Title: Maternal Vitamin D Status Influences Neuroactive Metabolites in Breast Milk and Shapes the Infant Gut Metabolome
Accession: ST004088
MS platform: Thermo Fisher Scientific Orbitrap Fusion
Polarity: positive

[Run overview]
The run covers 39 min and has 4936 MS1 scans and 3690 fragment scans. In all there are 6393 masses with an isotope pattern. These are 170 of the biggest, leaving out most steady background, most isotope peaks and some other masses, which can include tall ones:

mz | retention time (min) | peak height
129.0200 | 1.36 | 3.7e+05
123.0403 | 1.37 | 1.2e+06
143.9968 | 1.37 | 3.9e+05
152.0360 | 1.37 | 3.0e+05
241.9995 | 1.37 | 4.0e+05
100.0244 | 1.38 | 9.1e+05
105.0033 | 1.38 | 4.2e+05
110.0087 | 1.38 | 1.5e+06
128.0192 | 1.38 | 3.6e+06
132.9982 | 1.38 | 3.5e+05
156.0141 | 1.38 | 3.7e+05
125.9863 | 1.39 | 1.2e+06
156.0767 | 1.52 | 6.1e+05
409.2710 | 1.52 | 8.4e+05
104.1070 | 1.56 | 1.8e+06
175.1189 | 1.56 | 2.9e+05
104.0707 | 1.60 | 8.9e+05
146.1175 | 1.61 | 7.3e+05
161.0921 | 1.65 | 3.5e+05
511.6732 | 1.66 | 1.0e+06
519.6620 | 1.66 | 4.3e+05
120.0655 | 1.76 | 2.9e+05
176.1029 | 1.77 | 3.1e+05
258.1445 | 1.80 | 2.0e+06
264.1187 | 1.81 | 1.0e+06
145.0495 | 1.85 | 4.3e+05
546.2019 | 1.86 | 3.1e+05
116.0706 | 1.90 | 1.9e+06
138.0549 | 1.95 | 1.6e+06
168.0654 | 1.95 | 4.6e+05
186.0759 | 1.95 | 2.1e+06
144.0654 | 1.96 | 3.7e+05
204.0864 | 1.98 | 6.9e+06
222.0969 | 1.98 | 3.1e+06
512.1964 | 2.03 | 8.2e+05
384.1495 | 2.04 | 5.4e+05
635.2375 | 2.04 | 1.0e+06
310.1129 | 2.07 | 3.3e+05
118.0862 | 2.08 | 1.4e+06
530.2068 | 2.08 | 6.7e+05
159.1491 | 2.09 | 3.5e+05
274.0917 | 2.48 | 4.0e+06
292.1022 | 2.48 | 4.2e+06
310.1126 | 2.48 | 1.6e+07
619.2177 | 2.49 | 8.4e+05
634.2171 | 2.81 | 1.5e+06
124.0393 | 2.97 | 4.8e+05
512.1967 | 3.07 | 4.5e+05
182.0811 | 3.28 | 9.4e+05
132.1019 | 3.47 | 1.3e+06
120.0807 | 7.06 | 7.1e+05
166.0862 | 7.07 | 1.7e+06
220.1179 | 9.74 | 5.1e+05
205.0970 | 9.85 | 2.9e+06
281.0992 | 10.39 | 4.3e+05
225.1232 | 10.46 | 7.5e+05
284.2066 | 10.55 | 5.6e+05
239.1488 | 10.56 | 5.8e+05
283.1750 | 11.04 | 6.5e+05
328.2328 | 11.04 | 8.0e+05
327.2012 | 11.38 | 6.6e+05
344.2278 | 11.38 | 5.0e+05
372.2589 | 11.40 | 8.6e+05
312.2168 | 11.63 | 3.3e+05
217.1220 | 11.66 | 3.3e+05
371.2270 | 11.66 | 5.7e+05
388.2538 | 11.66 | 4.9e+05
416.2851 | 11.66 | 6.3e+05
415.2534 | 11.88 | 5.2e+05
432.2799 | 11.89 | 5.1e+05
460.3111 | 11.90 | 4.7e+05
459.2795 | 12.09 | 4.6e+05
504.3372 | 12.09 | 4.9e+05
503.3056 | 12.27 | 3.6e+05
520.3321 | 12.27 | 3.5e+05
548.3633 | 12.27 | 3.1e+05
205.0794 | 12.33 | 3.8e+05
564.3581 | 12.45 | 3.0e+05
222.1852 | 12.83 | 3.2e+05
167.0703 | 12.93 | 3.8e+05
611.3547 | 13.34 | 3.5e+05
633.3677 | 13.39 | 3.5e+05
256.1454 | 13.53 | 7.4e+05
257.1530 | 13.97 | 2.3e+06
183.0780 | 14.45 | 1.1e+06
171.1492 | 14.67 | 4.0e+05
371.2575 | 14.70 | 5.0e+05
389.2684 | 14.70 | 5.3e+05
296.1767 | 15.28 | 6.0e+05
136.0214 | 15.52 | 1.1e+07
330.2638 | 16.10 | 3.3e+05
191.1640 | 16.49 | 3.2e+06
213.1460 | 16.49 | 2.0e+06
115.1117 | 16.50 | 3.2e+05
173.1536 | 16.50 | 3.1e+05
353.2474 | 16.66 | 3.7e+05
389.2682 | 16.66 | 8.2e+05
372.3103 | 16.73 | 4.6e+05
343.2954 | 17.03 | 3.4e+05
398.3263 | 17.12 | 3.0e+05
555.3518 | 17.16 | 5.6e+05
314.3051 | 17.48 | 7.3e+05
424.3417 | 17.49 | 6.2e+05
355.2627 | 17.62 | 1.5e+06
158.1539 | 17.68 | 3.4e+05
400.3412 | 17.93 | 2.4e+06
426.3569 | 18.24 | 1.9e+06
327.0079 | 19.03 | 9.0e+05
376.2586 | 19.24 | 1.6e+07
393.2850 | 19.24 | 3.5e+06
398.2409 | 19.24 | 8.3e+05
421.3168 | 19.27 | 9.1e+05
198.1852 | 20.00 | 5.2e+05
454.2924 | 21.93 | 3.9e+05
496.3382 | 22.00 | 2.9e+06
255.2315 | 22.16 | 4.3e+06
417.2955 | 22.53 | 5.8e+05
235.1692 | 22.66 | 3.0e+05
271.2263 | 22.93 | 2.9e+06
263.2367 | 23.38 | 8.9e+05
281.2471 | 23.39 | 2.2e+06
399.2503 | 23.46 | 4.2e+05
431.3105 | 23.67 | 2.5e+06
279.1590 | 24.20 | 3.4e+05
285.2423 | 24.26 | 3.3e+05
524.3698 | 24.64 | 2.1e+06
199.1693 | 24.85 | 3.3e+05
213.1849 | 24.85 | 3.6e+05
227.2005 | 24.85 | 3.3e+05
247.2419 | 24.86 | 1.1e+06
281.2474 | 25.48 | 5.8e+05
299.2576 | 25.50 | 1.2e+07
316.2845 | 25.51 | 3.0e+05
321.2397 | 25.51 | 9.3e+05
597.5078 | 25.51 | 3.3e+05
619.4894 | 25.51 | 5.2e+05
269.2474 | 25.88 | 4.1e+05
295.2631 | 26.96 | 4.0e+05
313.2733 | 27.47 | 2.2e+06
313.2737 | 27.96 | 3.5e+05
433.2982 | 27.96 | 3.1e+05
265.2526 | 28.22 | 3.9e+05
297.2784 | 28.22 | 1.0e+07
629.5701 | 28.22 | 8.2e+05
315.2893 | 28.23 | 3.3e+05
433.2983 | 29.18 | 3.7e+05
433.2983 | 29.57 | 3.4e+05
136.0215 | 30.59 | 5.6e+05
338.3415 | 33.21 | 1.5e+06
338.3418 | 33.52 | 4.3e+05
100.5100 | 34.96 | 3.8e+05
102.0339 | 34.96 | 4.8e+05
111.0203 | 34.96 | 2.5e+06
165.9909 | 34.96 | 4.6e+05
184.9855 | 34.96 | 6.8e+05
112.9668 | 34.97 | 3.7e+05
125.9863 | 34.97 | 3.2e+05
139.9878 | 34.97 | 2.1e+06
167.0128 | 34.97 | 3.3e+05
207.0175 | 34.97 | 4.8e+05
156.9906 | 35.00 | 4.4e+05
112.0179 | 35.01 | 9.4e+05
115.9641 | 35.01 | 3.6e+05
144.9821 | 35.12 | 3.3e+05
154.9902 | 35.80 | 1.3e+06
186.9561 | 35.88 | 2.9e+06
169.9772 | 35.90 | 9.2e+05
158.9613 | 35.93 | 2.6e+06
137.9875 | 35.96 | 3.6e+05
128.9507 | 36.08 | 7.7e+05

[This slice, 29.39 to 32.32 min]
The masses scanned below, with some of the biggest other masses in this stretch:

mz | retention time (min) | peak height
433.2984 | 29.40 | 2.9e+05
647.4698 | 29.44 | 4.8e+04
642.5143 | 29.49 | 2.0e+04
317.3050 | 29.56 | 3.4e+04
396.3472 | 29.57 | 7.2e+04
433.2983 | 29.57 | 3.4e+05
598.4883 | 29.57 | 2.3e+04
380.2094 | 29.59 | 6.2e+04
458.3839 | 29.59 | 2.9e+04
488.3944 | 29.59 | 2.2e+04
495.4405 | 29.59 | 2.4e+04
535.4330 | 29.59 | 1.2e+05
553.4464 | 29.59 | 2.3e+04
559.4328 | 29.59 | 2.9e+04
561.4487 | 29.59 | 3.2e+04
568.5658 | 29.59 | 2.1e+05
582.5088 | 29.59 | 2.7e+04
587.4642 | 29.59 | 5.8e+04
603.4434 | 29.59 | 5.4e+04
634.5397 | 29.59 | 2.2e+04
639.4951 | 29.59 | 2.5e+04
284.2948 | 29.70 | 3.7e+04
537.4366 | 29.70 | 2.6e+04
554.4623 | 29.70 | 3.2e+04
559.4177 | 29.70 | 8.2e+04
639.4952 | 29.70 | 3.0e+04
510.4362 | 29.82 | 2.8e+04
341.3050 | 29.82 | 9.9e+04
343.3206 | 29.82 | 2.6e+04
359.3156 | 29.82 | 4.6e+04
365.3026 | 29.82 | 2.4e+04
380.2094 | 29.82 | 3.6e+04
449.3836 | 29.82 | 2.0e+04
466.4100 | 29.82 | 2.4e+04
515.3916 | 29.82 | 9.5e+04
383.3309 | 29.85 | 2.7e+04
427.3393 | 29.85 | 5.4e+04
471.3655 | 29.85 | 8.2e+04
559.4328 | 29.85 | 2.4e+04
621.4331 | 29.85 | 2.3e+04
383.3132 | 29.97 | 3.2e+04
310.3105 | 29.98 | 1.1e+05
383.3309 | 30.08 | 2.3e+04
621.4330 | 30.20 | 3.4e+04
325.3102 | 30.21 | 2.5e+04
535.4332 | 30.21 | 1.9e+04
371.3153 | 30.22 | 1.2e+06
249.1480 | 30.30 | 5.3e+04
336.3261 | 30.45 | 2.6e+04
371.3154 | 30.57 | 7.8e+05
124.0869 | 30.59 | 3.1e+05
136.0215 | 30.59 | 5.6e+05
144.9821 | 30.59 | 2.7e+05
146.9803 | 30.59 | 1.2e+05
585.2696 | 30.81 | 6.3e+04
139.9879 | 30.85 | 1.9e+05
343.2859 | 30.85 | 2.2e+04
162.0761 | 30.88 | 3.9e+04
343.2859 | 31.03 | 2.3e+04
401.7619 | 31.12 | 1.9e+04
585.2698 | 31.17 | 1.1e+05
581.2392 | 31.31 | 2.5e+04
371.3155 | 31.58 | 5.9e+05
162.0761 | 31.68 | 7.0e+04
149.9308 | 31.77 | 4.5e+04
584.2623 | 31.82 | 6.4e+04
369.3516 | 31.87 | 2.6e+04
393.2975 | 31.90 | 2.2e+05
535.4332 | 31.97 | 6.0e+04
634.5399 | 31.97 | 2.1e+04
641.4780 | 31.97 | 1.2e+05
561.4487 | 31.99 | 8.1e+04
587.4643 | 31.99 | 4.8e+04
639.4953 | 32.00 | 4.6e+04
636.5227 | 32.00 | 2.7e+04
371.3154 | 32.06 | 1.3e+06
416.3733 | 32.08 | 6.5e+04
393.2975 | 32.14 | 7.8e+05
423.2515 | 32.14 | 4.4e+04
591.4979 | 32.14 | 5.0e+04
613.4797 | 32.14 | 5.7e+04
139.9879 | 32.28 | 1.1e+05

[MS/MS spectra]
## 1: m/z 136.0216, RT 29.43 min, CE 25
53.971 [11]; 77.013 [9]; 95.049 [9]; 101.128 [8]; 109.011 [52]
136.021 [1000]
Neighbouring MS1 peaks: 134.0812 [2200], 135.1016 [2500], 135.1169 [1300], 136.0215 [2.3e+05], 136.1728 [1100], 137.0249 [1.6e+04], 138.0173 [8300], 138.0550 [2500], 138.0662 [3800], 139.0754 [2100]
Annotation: The ion is C7H6NS+. (p = 0.92).
Fragment ions: 109.011 C6H5S+ (HCN lost) | 136.021 precursor

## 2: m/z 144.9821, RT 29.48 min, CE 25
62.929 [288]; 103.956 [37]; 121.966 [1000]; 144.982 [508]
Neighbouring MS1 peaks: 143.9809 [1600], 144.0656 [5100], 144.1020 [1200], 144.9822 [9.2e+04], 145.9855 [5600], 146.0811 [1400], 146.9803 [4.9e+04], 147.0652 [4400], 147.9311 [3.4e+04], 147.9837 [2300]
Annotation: Likely inorganic or metal-containing ion. (p = 0.80)

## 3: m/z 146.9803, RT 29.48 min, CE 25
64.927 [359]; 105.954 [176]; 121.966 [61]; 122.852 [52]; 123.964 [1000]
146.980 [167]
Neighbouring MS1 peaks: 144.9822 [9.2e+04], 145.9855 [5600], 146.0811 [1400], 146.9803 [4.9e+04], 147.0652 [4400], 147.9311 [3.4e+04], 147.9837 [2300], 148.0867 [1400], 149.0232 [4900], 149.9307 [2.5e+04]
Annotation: Likely inorganic or metal-containing ion. (p = 0.65)

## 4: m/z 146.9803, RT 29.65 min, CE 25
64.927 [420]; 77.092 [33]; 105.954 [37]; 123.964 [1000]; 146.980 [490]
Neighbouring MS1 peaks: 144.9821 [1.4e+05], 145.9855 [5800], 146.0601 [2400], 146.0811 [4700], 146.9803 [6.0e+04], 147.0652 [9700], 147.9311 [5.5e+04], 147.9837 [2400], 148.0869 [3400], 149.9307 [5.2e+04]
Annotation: Likely inorganic or metal-containing ion. (p = 0.80)

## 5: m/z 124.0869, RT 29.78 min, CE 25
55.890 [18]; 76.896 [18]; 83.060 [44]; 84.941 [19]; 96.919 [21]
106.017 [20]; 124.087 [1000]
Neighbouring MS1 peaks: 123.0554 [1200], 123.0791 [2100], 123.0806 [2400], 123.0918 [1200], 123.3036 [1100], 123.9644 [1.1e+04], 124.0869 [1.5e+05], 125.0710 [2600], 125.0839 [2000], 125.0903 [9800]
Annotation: Best ion formula, uncertain: C6H10N3+.

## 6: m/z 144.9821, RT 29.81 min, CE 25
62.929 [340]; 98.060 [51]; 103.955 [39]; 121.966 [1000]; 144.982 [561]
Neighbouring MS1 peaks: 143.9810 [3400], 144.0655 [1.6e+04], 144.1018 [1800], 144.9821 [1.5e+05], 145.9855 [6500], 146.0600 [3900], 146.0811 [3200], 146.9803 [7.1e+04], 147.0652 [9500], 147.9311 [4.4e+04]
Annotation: Likely inorganic or metal-containing ion. (p = 0.80)

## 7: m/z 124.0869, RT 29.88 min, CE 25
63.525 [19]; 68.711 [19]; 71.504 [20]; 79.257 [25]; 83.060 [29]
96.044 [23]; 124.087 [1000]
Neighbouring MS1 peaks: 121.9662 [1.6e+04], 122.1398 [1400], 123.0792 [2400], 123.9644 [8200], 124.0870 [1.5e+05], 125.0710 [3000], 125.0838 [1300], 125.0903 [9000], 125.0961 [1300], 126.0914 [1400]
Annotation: The ion is C6H10N3+. A better scan would help confirm this.

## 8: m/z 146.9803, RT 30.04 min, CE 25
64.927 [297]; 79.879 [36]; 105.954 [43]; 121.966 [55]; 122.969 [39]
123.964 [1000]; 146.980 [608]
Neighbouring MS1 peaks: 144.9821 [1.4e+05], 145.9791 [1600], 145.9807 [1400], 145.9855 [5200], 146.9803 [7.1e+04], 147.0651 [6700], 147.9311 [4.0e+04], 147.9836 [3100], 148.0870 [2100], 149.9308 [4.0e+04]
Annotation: Likely inorganic or metal-containing ion. (p = 0.80)

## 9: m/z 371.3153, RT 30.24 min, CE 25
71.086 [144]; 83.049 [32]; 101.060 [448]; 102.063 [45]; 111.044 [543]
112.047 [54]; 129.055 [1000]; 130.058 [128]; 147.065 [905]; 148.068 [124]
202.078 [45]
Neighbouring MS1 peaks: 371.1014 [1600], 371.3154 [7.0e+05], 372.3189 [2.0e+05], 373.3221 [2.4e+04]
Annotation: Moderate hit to Di(2-ethylhexyl) adipate, CCCCC(CC)COC(=O)CCCCC(=O)OCC(CC)CCCC; C22H42O4 as [M+H]+. The formula is firmer than the structure.
Fragment ions: 71.086 C5H11+ | 83.049 C5H7O+ | 101.060 C5H9O2+ | 111.044 C6H7O2+ | 129.055 C6H9O3+ | 147.065 C6H11O4+

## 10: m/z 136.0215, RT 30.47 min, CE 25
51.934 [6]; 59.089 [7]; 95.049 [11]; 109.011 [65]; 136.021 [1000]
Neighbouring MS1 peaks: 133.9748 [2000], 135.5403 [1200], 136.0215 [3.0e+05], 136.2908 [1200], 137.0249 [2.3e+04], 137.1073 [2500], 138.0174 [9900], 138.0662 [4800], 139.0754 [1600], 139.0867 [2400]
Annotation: The ion is C7H6NS+. (p = 1.00).
Fragment ions: 109.011 C6H5S+ (HCN lost) | 136.021 precursor

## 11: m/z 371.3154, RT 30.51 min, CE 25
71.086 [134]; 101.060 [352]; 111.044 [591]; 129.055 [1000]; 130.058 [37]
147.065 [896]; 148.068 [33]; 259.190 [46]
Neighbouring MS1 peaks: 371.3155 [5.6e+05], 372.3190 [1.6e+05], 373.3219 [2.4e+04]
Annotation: [M+H]+ of Di(2-ethylhexyl) adipate (C22H42O4); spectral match. CCCCC(CC)COC(=O)CCCCC(=O)OCC(CC)CCCC.
Fragment ions: 71.086 C5H11+ | 101.060 C5H9O2+ | 111.044 C6H7O2+ | 129.055 C6H9O3+ | 147.065 C6H11O4+ | 259.190 C14H27O4+ (C8H16 lost)

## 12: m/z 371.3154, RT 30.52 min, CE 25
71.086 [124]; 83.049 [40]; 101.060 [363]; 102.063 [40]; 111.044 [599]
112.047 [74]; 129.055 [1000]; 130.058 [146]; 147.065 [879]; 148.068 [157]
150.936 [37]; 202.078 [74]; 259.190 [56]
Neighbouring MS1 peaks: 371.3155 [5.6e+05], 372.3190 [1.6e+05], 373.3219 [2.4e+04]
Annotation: Level 3: C22H42O4 | [M+H]+ | Di(2-ethylhexyl) adipate or isomer | C(CC)(CCCC)COC(=O)CCCCC(=O)OCC(CC)CCCC.
Fragment ions: 71.086 C5H11+ | 83.049 C5H7O+ | 101.060 C5H9O2+ | 111.044 C6H7O2+ | 129.055 C6H9O3+ | 147.065 C6H11O4+ | 259.190 C14H27O4+ (C8H16 lost)

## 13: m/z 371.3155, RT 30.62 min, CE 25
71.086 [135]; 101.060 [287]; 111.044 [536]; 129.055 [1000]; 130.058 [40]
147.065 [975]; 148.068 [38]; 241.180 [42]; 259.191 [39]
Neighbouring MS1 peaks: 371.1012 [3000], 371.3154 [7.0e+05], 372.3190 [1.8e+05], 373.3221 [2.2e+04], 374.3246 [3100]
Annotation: C22H42O4, seen as [M+H]+. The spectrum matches Di(2-ethylhexyl) adipate, C(=O)(CCCCC(=O)OCC(CC)CCCC)OCC(CC)CCCC (MSI level 2). Stereochemistry is not determined.
Fragment ions: 71.086 C5H11+ | 101.060 C5H9O2+ | 111.044 C6H7O2+ | 129.055 C6H9O3+ | 147.065 C6H11O4+ | 241.180 C14H25O3+ (C8H18O lost) | 259.191 C14H27O4+ (C8H16 lost)

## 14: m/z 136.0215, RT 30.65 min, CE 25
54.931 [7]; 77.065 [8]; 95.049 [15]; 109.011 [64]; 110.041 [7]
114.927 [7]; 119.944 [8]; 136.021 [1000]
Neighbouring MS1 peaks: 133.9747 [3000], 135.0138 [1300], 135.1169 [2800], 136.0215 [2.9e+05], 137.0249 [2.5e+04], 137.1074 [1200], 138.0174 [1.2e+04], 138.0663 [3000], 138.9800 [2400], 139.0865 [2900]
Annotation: The ion is C7H6NS+. (p = 0.98).
Fragment ions: 109.011 C6H5S+ (HCN lost) | 136.021 precursor

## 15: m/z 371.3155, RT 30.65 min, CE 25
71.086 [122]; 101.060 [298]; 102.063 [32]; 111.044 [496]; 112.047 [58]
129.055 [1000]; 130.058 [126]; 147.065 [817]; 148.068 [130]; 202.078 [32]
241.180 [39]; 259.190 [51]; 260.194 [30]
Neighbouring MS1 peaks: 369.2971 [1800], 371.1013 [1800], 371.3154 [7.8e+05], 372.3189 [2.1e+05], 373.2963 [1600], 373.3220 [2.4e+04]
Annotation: C22H42O4, [M+H]+: Di(2-ethylhexyl) adipate or an isomer (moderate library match). CCCCC(CC)COC(=O)CCCCC(=O)OCC(CC)CCCC.
Fragment ions: 71.086 C5H11+ | 101.060 C5H9O2+ | 111.044 C6H7O2+ | 129.055 C6H9O3+ | 147.065 C6H11O4+ | 241.180 C14H25O3+ (C8H18O lost) | 259.190 C14H27O4+ (C8H16 lost)

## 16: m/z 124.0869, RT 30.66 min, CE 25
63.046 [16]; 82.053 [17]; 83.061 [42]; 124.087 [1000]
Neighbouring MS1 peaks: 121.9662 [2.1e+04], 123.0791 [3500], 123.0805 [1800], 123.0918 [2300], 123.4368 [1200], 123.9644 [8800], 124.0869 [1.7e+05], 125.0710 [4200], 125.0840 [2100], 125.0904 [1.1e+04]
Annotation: The ion is C6H10N3+. (p = 1.00).
Fragment ions: 83.061 C4H7N2+ (C2H3N lost) | 124.087 precursor

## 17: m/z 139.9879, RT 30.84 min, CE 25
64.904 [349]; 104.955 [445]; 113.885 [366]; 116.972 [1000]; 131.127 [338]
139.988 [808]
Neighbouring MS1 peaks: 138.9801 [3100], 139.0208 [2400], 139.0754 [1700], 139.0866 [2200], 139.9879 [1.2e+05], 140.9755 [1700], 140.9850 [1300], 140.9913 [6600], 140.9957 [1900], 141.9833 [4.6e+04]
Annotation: Likely inorganic or metal-containing ion. (p = 0.65)

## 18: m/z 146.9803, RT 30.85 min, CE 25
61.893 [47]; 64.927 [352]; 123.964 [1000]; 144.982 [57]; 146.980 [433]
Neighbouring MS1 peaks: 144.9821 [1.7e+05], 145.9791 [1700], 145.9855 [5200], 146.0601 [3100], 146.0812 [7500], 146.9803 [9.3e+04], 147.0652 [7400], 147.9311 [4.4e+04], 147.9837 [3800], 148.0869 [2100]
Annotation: Likely inorganic or metal-containing ion. (p = 0.65)

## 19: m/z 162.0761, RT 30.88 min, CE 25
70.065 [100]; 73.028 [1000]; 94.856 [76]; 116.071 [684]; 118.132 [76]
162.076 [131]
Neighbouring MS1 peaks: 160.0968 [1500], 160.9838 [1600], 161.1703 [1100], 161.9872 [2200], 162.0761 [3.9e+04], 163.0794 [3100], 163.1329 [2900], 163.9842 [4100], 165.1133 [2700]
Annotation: The ion is C6H12NO4+. (p = 0.99).
Fragment ions: 70.065 C4H8N+ (C2H4O4 lost) | 73.028 C3H5O2+ (C3H7NO2 lost) | 116.071 C5H10NO2+ (CH2O2 lost) | 162.076 precursor

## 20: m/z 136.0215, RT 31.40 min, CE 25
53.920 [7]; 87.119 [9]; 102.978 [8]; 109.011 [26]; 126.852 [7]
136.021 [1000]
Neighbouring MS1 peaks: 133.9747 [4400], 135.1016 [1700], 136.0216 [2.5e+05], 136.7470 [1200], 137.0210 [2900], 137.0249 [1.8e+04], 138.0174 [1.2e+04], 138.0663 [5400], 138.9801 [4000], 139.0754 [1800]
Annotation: The ion is C7H6NS+.

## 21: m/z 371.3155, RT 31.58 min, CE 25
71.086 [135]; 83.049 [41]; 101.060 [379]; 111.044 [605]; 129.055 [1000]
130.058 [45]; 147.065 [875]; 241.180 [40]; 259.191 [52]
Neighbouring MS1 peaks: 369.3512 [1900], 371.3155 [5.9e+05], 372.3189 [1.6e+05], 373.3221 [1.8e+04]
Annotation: Level 2: Di(2-ethylhexyl) adipate | C22H42O4 | [M+H]+ | CCCCC(CC)COC(=O)CCCCC(=O)OCC(CC)CCCC Isomers are not excluded.
Fragment ions: 71.086 C5H11+ | 83.049 C5H7O+ | 101.060 C5H9O2+ | 111.044 C6H7O2+ | 129.055 C6H9O3+ | 147.065 C6H11O4+ | 241.180 C14H25O3+ (C8H18O lost) | 259.191 C14H27O4+ (C8H16 lost)

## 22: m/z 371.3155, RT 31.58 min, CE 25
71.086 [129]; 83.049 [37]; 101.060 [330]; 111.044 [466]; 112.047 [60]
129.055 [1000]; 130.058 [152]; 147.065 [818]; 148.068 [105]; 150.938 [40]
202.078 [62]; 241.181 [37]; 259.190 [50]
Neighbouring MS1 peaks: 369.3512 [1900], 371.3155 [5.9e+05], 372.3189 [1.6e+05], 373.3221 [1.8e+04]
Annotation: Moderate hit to Di(2-ethylhexyl) adipate, CCCCC(CC)COC(=O)CCCCC(=O)OCC(CC)CCCC; C22H42O4 as [M+H]+. The formula is firmer than the structure.
Fragment ions: 71.086 C5H11+ | 101.060 C5H9O2+ | 111.044 C6H7O2+ | 129.055 C6H9O3+ | 147.065 C6H11O4+ | 241.181 C14H25O3+ (C8H18O lost) | 259.190 C14H27O4+ (C8H16 lost)

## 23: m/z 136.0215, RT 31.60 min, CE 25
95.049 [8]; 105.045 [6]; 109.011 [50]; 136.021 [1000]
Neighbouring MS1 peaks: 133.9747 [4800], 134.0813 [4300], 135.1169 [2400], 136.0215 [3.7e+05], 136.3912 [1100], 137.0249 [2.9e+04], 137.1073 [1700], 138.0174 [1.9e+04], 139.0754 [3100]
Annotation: The ion is C7H6NS+. (p = 0.98).
Fragment ions: 109.011 C6H5S+ (HCN lost) | 136.021 precursor

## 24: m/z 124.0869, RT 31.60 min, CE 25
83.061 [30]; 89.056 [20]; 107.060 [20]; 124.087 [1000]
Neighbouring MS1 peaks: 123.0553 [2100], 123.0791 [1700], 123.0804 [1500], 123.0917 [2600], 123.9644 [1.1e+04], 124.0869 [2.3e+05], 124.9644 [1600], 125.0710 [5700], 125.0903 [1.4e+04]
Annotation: The ion is C6H10N3+. (p = 1.00).
Fragment ions: 83.061 C4H7N2+ (C2H3N lost) | 107.060 C6H7N2+ (NH3 lost) | 124.087 precursor

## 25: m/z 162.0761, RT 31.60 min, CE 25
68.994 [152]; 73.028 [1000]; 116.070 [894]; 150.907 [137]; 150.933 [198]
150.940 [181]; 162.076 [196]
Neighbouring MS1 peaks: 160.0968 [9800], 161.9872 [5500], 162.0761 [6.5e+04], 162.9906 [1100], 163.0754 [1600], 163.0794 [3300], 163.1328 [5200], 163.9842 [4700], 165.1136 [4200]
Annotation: The ion is C6H12NO4+. (p = 0.99).
Fragment ions: 73.028 C3H5O2+ (C3H7NO2 lost) | 116.070 C5H10NO2+ (CH2O2 lost) | 162.076 precursor

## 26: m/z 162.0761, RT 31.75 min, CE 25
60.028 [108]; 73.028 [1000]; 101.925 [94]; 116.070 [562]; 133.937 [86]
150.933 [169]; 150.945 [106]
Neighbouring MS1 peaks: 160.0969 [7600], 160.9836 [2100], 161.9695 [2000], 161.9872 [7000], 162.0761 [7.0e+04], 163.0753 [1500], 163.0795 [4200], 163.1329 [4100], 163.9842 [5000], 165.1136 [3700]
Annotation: The ion is C6H12NO4+. (p = 0.99).
Fragment ions: 73.028 C3H5O2+ (C3H7NO2 lost) | 116.070 C5H10NO2+ (CH2O2 lost)

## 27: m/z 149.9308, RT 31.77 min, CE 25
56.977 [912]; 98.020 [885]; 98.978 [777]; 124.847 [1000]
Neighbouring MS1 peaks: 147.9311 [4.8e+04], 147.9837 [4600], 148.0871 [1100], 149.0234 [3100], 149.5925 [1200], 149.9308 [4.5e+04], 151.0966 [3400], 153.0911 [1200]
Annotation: Likely inorganic or metal-containing ion. (p = 0.65)

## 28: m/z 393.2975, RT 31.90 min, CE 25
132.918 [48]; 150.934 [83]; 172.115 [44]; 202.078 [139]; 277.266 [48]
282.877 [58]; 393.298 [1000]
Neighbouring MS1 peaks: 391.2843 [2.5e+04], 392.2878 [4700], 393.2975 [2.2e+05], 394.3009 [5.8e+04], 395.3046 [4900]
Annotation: Best ion formula, uncertain: C22H42NaO4+. A better scan would help confirm this.

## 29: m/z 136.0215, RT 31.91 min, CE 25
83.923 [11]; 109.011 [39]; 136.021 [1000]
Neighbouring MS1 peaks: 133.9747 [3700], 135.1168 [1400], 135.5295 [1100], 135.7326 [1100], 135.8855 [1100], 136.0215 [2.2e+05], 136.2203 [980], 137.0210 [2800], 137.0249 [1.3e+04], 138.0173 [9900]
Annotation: The ion is C7H6NS+. A better scan would help confirm this. (p = 0.98).
Fragment ions: 109.011 C6H5S+ (HCN lost) | 136.021 precursor

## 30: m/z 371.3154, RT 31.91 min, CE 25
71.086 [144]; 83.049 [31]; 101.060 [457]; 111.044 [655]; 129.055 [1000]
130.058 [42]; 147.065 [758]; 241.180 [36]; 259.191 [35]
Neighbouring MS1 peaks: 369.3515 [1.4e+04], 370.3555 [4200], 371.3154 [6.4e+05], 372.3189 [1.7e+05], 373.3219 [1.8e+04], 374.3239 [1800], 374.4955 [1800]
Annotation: C22H42O4, seen as [M+H]+. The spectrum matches Di(2-ethylhexyl) adipate, CCCCC(CC)COC(=O)CCCCC(=O)OCC(CC)CCCC (MSI level 2). Stereochemistry is not determined.
Fragment ions: 71.086 C5H11+ | 83.049 C5H7O+ | 101.060 C5H9O2+ | 111.044 C6H7O2+ | 129.055 C6H9O3+ | 147.065 C6H11O4+ | 241.180 C14H25O3+ (C8H18O lost) | 259.191 C14H27O4+ (C8H16 lost)

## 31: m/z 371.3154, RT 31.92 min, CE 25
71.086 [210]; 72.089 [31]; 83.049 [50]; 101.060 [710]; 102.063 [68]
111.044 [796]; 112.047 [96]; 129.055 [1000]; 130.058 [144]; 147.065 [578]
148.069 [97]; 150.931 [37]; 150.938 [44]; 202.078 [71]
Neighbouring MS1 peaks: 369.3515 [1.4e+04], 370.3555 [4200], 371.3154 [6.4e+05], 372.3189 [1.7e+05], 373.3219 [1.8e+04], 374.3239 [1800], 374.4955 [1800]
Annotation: Formula C22H42O4, ion [M+H]+. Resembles Di(2-ethylhexyl) adipate (CCCCC(CC)COC(=O)CCCCC(=O)OCC(CC)CCCC) but not peak for peak; possibly an isomer.
Fragment ions: 71.086 C5H11+ | 83.049 C5H7O+ | 101.060 C5H9O2+ | 111.044 C6H7O2+ | 129.055 C6H9O3+ | 147.065 C6H11O4+

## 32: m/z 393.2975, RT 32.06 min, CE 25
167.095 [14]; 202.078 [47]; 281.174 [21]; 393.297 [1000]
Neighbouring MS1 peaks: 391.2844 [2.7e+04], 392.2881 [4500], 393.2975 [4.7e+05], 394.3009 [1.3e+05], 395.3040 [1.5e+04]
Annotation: Best ion formula, uncertain: C22H42NaO4+. A better scan would help confirm this.

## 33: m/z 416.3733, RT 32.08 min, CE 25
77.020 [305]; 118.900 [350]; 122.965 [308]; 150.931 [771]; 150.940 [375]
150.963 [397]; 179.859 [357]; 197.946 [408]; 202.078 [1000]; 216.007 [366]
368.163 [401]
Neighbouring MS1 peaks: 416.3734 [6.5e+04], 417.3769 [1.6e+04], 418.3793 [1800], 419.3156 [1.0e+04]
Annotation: Best ion formula, uncertain: C24H50NO4+. Some main peaks are unassigned, so the spectrum may be mixed.

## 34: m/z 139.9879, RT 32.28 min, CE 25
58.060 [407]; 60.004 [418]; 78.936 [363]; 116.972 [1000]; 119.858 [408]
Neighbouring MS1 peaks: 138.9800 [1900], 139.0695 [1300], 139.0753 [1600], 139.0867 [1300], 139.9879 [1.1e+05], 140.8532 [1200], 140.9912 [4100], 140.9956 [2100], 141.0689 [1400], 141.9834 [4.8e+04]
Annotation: Likely inorganic or metal-containing ion. (p = 0.65)

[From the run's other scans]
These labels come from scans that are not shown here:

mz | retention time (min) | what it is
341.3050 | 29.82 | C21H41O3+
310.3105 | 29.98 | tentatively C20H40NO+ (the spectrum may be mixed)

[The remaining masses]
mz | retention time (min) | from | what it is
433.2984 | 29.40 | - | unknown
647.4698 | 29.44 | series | probably an ethoxylated polymer, one of a series with steps of C2H4O
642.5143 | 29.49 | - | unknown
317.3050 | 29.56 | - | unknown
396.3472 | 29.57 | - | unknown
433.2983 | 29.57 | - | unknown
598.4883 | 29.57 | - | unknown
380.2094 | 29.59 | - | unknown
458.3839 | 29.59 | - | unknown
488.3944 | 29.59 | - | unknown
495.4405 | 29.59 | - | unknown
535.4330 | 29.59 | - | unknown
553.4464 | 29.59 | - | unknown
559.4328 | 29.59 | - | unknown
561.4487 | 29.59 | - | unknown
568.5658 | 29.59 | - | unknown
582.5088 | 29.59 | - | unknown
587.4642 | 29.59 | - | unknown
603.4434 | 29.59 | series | probably an ethoxylated polymer, one of a series with steps of C2H4O
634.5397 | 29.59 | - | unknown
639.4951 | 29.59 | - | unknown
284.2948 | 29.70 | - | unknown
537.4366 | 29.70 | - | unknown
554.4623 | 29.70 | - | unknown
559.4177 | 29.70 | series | probably an ethoxylated polymer, one of a series with steps of C2H4O
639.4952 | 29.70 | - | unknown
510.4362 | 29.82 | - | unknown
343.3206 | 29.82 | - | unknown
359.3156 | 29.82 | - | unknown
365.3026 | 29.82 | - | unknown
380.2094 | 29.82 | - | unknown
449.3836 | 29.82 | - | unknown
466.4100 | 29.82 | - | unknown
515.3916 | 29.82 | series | probably an ethoxylated polymer, one of a series with steps of C2H4O
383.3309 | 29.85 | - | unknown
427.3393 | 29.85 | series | probably an ethoxylated polymer, one of a series with steps of C2H4O
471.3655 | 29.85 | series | probably an ethoxylated polymer, one of a series with steps of C2H4O
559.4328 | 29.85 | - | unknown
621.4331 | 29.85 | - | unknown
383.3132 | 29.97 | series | probably an ethoxylated polymer, one of a series with steps of C2H4O
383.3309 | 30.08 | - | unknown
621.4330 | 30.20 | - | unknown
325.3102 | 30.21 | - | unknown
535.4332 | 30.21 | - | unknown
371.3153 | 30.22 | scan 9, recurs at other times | tentatively Di(2-ethylhexyl) adipate or an isomer, C22H42O4 [M+H]+, usually a lab contaminant (perhaps background, or a peak's tail)
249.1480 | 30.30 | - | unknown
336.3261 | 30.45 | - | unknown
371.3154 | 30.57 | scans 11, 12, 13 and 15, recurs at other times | putatively Di(2-ethylhexyl) adipate, C22H42O4 [M+H]+, usually a lab contaminant (perhaps background, or a peak's tail)
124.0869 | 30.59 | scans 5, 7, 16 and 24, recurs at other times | tentatively C6H10N3+ (perhaps background, or a peak's tail)
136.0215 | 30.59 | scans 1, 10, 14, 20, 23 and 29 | C7H6NS+
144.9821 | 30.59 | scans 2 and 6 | probably an inorganic or metal-containing ion
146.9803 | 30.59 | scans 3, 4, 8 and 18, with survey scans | probably an isotope peak of 144.9821
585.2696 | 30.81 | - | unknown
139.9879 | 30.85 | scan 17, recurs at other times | probably an inorganic or metal-containing ion (perhaps background, or a peak's tail)
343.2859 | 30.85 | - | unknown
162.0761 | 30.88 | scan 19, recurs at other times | C6H12NO4+ (perhaps background, or a peak's tail)
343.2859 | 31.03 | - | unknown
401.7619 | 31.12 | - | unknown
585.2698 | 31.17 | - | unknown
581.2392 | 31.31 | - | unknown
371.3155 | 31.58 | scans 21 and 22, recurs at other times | putatively Di(2-ethylhexyl) adipate, C22H42O4 [M+H]+, usually a lab contaminant (perhaps background, or a peak's tail)
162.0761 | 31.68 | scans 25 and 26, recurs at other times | C6H12NO4+ (perhaps background, or a peak's tail)
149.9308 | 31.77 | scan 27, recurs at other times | probably an inorganic or metal-containing ion (perhaps background, or a peak's tail)
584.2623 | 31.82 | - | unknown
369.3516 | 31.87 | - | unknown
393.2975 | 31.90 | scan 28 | tentatively C22H42NaO4+
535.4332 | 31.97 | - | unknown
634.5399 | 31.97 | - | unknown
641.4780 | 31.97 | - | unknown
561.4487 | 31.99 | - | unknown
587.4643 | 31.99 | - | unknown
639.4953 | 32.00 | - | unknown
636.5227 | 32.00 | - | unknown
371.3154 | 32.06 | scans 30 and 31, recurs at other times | putatively Di(2-ethylhexyl) adipate, C22H42O4 [M+H]+, usually a lab contaminant (perhaps background, or a peak's tail)
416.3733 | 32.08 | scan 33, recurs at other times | tentatively C24H50NO4+ (the spectrum may be mixed) (perhaps background, or a peak's tail)
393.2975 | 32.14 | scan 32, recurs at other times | tentatively C22H42NaO4+ (perhaps background, or a peak's tail)
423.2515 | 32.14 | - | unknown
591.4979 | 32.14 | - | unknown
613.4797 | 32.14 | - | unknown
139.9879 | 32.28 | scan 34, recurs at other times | probably an inorganic or metal-containing ion (perhaps background, or a peak's tail)